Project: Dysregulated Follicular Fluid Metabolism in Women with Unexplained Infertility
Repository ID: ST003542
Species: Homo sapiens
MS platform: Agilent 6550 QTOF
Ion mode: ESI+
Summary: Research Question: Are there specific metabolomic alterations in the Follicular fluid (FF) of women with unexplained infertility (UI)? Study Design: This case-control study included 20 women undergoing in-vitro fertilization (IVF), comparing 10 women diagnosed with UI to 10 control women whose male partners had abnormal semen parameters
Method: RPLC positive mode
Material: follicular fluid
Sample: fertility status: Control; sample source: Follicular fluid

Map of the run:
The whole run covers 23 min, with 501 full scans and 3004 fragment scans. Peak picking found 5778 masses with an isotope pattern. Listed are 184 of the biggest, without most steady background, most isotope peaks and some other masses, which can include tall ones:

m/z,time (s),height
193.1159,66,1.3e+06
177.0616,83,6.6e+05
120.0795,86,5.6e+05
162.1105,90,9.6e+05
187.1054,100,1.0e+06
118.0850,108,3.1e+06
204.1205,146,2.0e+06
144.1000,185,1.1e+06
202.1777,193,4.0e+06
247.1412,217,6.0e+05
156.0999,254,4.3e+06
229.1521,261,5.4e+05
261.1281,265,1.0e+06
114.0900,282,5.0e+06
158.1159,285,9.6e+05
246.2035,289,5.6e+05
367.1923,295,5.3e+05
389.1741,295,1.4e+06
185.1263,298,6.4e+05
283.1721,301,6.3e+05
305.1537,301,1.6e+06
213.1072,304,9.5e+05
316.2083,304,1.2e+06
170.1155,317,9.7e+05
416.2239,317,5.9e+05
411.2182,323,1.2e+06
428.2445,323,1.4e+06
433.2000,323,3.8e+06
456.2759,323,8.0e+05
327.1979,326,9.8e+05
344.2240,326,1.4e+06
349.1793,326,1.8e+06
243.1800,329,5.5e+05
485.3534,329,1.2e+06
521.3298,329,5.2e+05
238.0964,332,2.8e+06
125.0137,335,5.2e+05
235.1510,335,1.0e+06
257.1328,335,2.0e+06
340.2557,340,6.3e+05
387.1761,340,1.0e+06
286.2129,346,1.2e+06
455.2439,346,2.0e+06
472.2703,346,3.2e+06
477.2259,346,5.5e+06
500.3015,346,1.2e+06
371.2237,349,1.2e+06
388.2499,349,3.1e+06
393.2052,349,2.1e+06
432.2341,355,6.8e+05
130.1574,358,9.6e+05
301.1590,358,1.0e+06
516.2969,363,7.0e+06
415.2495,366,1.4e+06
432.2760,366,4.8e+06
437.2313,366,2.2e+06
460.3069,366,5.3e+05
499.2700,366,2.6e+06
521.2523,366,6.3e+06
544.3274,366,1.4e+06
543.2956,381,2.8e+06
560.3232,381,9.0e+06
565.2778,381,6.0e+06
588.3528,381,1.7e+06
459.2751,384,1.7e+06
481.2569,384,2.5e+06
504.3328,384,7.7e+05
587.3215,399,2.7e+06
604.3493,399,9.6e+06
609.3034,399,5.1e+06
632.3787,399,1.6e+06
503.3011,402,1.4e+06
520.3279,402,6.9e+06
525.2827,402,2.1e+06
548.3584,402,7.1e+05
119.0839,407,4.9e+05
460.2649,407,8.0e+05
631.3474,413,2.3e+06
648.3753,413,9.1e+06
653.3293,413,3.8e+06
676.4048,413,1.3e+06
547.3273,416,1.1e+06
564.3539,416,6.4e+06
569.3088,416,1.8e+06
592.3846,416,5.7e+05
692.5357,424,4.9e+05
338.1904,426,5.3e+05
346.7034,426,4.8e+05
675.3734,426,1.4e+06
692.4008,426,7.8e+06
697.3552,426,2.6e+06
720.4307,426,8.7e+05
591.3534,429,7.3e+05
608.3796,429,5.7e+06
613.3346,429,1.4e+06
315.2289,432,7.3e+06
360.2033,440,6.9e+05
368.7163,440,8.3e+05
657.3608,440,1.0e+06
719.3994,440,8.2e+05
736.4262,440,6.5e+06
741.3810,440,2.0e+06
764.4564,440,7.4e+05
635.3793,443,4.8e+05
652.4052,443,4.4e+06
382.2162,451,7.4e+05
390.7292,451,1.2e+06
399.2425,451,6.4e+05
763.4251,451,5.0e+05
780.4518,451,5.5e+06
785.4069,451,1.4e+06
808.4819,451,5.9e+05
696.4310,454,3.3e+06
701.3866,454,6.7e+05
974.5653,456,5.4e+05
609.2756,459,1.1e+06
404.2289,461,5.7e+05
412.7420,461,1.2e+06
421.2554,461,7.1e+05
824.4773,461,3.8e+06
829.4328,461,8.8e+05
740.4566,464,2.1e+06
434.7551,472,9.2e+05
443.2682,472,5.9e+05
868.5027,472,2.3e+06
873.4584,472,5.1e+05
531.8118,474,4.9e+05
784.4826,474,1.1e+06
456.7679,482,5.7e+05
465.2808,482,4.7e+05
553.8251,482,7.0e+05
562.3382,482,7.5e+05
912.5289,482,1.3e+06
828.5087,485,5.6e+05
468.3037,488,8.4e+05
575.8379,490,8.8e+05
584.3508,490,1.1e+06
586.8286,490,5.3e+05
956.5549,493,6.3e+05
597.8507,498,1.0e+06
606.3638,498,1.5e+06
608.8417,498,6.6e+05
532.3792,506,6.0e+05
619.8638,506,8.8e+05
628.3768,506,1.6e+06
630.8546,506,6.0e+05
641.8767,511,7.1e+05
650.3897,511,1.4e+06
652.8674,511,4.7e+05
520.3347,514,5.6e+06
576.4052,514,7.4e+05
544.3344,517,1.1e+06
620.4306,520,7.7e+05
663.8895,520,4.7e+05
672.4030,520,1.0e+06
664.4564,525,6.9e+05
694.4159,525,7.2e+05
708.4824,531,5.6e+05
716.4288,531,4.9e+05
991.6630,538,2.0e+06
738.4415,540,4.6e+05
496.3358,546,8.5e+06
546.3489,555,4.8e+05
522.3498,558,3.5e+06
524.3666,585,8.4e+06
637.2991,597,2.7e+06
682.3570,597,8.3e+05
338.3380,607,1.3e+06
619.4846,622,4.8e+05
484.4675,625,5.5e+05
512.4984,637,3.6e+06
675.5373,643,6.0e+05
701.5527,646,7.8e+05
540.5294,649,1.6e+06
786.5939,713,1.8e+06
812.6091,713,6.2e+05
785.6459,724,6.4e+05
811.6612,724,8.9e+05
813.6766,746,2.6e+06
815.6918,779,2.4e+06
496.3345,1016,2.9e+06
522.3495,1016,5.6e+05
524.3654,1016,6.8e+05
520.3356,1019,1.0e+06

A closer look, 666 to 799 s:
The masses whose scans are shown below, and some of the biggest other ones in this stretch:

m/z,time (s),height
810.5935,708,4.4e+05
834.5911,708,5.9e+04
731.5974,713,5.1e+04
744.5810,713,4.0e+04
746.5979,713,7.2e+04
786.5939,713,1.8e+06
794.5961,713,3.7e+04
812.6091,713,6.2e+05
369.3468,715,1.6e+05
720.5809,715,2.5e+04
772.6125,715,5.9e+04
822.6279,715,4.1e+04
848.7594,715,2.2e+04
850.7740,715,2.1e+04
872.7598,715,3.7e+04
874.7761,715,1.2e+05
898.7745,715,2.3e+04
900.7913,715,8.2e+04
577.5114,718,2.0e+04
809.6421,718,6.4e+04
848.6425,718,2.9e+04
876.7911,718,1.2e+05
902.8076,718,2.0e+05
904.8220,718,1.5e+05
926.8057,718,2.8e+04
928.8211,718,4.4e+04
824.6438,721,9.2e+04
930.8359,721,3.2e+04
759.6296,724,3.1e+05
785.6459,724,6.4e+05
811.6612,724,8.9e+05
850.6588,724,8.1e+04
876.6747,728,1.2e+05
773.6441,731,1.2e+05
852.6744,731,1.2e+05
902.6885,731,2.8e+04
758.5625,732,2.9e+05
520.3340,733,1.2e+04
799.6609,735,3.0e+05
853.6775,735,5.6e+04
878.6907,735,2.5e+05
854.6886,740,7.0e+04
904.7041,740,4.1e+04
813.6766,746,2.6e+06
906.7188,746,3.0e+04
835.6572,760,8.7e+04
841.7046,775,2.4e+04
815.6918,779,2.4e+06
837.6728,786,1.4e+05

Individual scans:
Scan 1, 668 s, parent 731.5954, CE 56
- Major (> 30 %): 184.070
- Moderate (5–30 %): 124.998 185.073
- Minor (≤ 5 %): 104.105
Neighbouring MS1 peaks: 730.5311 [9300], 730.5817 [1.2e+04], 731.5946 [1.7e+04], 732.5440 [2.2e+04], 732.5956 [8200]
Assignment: Tentative composition C41H82N2O6P+. What was isolated is the M+2 isotope of that ion.

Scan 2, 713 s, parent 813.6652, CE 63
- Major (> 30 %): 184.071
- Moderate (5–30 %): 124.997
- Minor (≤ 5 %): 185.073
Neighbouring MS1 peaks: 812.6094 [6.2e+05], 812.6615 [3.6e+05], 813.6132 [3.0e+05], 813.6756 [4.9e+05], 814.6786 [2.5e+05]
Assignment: Tentatively the lipid SM 42:3;O2 (C47H91N2O6P, [M+H]+). What was isolated is the M+2 isotope of that ion. (p = 0.60)

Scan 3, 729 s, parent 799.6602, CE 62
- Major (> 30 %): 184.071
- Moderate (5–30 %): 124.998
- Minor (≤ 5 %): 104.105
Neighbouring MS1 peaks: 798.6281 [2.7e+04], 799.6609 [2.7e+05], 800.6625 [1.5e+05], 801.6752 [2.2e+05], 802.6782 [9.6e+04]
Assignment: Fragments are those of a sphingomyelin. Mass fits SM 41:2;O2, C46H91N2O6P, as [M+H]+.
Peaks:
- 124.998 = C4HN2O3+
- 184.071 = C5H15NO4P+

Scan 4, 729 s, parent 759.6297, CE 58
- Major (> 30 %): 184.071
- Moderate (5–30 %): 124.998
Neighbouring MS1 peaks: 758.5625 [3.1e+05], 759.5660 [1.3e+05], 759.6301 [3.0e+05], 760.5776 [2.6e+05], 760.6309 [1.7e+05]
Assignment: [M+H]+ of SM 38:1;O2, C43H87N2O6P (rule-based lipid annotation). Only the total of carbons and double bonds is known.
Peaks:
- 124.998 = C2H6O4P+
- 184.071 = C5H15NO4P+

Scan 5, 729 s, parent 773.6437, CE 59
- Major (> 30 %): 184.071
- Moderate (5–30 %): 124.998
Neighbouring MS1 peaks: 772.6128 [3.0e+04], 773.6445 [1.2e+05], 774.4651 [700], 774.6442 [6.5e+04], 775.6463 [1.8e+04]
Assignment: Fragments are those of a sphingomyelin. Mass fits SM 39:1;O2, C44H89N2O6P, as [M+H]+. Only the total of carbons and double bonds is known.

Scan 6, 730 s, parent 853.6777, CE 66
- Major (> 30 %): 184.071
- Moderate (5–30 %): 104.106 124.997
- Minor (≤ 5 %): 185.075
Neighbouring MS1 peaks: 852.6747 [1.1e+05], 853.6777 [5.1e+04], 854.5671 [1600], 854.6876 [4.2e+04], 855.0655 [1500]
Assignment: Probably PC O-42:4, C50H94NO7P, as [M+H]+. What was isolated is the M+1 isotope of that ion. (p = 0.74)

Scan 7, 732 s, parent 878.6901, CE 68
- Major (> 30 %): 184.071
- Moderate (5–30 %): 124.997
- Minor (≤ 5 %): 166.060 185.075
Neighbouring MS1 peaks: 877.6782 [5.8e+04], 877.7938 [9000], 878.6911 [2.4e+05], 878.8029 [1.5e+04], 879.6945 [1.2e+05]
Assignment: Level 3: PC O-44:5 | C52H96NO7P | [M+H]+. Sum composition; the individual chains are not resolved.
Peaks:
- 166.060 = C5H13NO3P+
- 184.071 = C5H15NO4P+

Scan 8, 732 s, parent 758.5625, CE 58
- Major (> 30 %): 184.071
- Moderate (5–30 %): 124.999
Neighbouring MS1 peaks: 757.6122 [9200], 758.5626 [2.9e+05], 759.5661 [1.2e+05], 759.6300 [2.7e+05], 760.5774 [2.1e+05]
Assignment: Level 3: PC 34:2 | C42H80NO8P | [M+H]+.
Peaks:
- 124.999 = C2H6O4P+
- 184.071 = C5H15NO4P+

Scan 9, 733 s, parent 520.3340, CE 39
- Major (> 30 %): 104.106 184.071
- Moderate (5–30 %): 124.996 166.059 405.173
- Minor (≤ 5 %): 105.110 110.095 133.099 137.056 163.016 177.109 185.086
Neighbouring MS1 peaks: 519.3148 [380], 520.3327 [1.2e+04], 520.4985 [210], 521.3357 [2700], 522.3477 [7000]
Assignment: lysophosphatidylcholine; LPC 18:2; C26H50NO7P; [M+H]+.
Peaks:
- 104.106 = C5H14NO+
- 184.071 = C5H15NO4P+

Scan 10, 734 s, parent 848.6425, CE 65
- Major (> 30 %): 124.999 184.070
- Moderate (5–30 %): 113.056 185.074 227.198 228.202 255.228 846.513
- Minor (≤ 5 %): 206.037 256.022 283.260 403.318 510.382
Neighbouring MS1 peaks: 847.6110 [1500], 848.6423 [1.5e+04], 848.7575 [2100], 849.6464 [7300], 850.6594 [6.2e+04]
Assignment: Tentative composition C48H92NNaO7P+. (p = 0.87). Likely class: Glycerophospholipids. This ion alone may not settle the call.
Peaks:
- 113.056 = C4H10NaO2+
- 227.198 = C14H27O2+

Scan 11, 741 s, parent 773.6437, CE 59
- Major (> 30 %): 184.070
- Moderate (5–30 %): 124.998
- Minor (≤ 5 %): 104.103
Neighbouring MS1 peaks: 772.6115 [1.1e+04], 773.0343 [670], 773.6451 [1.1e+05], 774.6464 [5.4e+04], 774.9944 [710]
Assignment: [M+H]+ of SM 39:1;O2, C44H89N2O6P (rule-based lipid annotation).
Peaks:
- 124.998 = C4HN2O3+

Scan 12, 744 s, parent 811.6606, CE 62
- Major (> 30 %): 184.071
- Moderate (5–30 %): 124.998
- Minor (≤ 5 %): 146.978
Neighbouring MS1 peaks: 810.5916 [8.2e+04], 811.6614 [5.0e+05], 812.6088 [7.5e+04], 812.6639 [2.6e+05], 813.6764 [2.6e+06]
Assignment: Ion C47H92N2O6P+, likely [M+H]+ of C47H91N2O6P; structure open. (p = 0.95). Likely class: Sphingolipids.
Peaks:
- 124.998 = C4HN2O3+
- 184.071 = C5H15NO4P+

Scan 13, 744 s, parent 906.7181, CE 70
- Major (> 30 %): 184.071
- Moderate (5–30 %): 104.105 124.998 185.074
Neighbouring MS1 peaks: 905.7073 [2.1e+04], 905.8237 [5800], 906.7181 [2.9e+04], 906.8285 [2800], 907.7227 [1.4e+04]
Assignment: Ion C54H101NO7P+, likely [M+H]+ of C54H100NO7P; structure open. (p = 0.83).
Peaks:
- 104.105 = C5H14NO+
- 184.071 = C5H15NO4P+

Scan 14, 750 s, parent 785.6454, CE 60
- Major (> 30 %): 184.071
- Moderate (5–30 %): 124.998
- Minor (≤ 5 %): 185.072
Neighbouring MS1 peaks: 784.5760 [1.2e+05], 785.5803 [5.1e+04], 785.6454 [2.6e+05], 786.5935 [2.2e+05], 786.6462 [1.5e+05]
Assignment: sphingomyelin; SM 40:2;O2; C45H89N2O6P; [M+H]+. Sum composition; the individual chains are not resolved.
Peaks:
- 124.998 = C4HN2O3+

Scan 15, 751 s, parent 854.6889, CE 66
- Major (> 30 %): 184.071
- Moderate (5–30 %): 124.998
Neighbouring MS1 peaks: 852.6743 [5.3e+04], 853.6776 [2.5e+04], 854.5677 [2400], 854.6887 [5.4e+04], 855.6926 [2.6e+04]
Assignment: [M+H]+ of PC O-42:3, C50H96NO7P (rule-based lipid annotation).
Peaks:
- 124.998 = C2H6O4P+
- 184.071 = C5H15NO4P+

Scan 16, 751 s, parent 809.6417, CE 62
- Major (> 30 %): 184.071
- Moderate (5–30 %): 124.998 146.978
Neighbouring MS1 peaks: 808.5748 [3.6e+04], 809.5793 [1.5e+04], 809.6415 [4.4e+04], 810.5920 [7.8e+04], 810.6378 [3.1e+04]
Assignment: Tentative composition C47H90N2O6P+. A better scan would help confirm this. (p = 0.81).
Peaks:
- 184.071 = C5H15NO4P+

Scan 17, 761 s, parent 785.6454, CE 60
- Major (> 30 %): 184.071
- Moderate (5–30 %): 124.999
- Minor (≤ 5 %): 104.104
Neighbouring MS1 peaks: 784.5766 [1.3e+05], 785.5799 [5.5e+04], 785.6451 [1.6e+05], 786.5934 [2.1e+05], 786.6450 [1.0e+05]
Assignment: The ion is C45H90N2O6P+.

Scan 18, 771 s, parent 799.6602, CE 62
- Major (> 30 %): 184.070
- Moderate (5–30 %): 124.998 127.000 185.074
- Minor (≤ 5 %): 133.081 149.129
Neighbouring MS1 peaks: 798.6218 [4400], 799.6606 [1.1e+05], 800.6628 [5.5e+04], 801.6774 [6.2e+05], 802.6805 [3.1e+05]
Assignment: Fragments are those of a sphingomyelin. Mass fits SM 41:2;O2, C46H91N2O6P, as [M+H]+.
Peaks:
- 124.998 = C2H6O4P+

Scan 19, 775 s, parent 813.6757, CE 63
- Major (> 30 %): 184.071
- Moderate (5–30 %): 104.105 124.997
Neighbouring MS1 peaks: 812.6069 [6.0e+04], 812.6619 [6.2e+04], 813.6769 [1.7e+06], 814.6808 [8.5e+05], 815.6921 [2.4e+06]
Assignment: sphingomyelin; SM 42:2;O2; C47H93N2O6P; [M+H]+.
Peaks:
- 124.997 = C4HN2O3+

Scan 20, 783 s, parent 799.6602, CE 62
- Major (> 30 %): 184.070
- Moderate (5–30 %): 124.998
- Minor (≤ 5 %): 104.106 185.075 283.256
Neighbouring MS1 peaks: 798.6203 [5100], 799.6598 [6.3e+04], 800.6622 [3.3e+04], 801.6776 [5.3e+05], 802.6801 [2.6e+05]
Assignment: Fragments are those of a sphingomyelin. Mass fits SM 41:2;O2, C46H91N2O6P, as [M+H]+.
Peaks:
- 104.106 = C5H14NO+

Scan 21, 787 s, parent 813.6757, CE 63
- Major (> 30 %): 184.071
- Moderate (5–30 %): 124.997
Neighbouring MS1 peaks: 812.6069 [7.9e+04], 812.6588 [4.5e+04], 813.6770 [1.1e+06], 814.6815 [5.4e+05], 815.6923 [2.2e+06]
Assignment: Fragments are those of a sphingomyelin. Mass fits SM 42:2;O2, C47H93N2O6P, as [M+H]+.
Peaks:
- 124.997 = C4HN2O3+
- 184.071 = C5H15NO4P+

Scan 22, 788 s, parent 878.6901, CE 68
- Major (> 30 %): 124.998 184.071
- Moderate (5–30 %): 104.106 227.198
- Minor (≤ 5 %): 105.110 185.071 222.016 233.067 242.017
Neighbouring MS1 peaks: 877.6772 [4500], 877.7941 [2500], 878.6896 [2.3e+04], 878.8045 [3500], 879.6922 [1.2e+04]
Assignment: Probably PC O-44:5, C52H96NO7P, as [M+H]+. (p = 0.71).
Peaks:
- 104.106 = C5H14NO+
- 124.998 = C2H6O4P+
- 184.071 = C5H15NO4P+
- 227.198 = C14H27O2+

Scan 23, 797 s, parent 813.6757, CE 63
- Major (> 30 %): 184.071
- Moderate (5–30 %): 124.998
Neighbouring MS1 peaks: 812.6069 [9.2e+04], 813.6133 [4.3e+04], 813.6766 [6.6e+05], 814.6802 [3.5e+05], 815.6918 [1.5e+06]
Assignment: Lipid: SM 42:2;O2 (C47H93N2O6P, [M+H]+).
Peaks:
- 184.071 = C5H15NO4P+

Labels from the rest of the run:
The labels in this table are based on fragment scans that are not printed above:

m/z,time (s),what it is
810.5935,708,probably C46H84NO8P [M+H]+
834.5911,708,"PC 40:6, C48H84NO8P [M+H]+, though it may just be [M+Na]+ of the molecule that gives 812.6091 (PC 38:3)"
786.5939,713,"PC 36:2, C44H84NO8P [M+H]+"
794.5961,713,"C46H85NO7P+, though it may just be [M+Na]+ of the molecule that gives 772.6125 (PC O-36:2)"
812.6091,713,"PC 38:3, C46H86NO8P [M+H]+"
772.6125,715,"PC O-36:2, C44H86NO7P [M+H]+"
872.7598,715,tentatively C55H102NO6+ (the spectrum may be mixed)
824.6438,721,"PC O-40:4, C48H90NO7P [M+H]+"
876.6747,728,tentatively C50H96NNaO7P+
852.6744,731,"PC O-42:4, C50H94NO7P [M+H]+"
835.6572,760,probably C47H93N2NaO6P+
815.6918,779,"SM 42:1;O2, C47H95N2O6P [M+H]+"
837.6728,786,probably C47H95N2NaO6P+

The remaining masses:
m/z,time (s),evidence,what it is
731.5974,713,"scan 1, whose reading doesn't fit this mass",unknown
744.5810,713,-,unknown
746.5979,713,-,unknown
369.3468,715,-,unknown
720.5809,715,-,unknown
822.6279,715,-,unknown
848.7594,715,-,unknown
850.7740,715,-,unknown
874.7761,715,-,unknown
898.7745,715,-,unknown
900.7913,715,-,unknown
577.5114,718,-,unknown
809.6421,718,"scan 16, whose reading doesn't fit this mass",unknown
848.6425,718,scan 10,tentatively C48H92NNaO7P+
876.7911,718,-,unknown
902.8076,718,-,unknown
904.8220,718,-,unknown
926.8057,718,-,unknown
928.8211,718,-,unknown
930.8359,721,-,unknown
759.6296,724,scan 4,"SM 38:1;O2, C43H87N2O6P [M+H]+"
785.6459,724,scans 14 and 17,"SM 40:2;O2, C45H89N2O6P [M+H]+"
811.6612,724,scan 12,probably C47H91N2O6P [M+H]+
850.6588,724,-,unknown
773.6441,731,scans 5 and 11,"SM 39:1;O2, C44H89N2O6P [M+H]+"
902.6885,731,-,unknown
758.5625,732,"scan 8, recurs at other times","PC 34:2, C42H80NO8P [M+H]+ (perhaps background, or a peak's tail)"
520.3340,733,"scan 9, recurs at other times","LPC 18:2, C26H50NO7P [M+H]+ (perhaps background, or a peak's tail)"
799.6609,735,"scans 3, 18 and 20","SM 41:2;O2, C46H91N2O6P [M+H]+"
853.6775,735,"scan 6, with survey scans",probably an isotope peak of 852.6744
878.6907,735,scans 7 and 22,"PC O-44:5, C52H96NO7P [M+H]+"
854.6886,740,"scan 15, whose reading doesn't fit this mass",unknown
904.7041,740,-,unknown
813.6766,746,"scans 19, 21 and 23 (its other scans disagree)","SM 42:2;O2, C47H93N2O6P [M+H]+"
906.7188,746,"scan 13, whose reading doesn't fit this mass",unknown
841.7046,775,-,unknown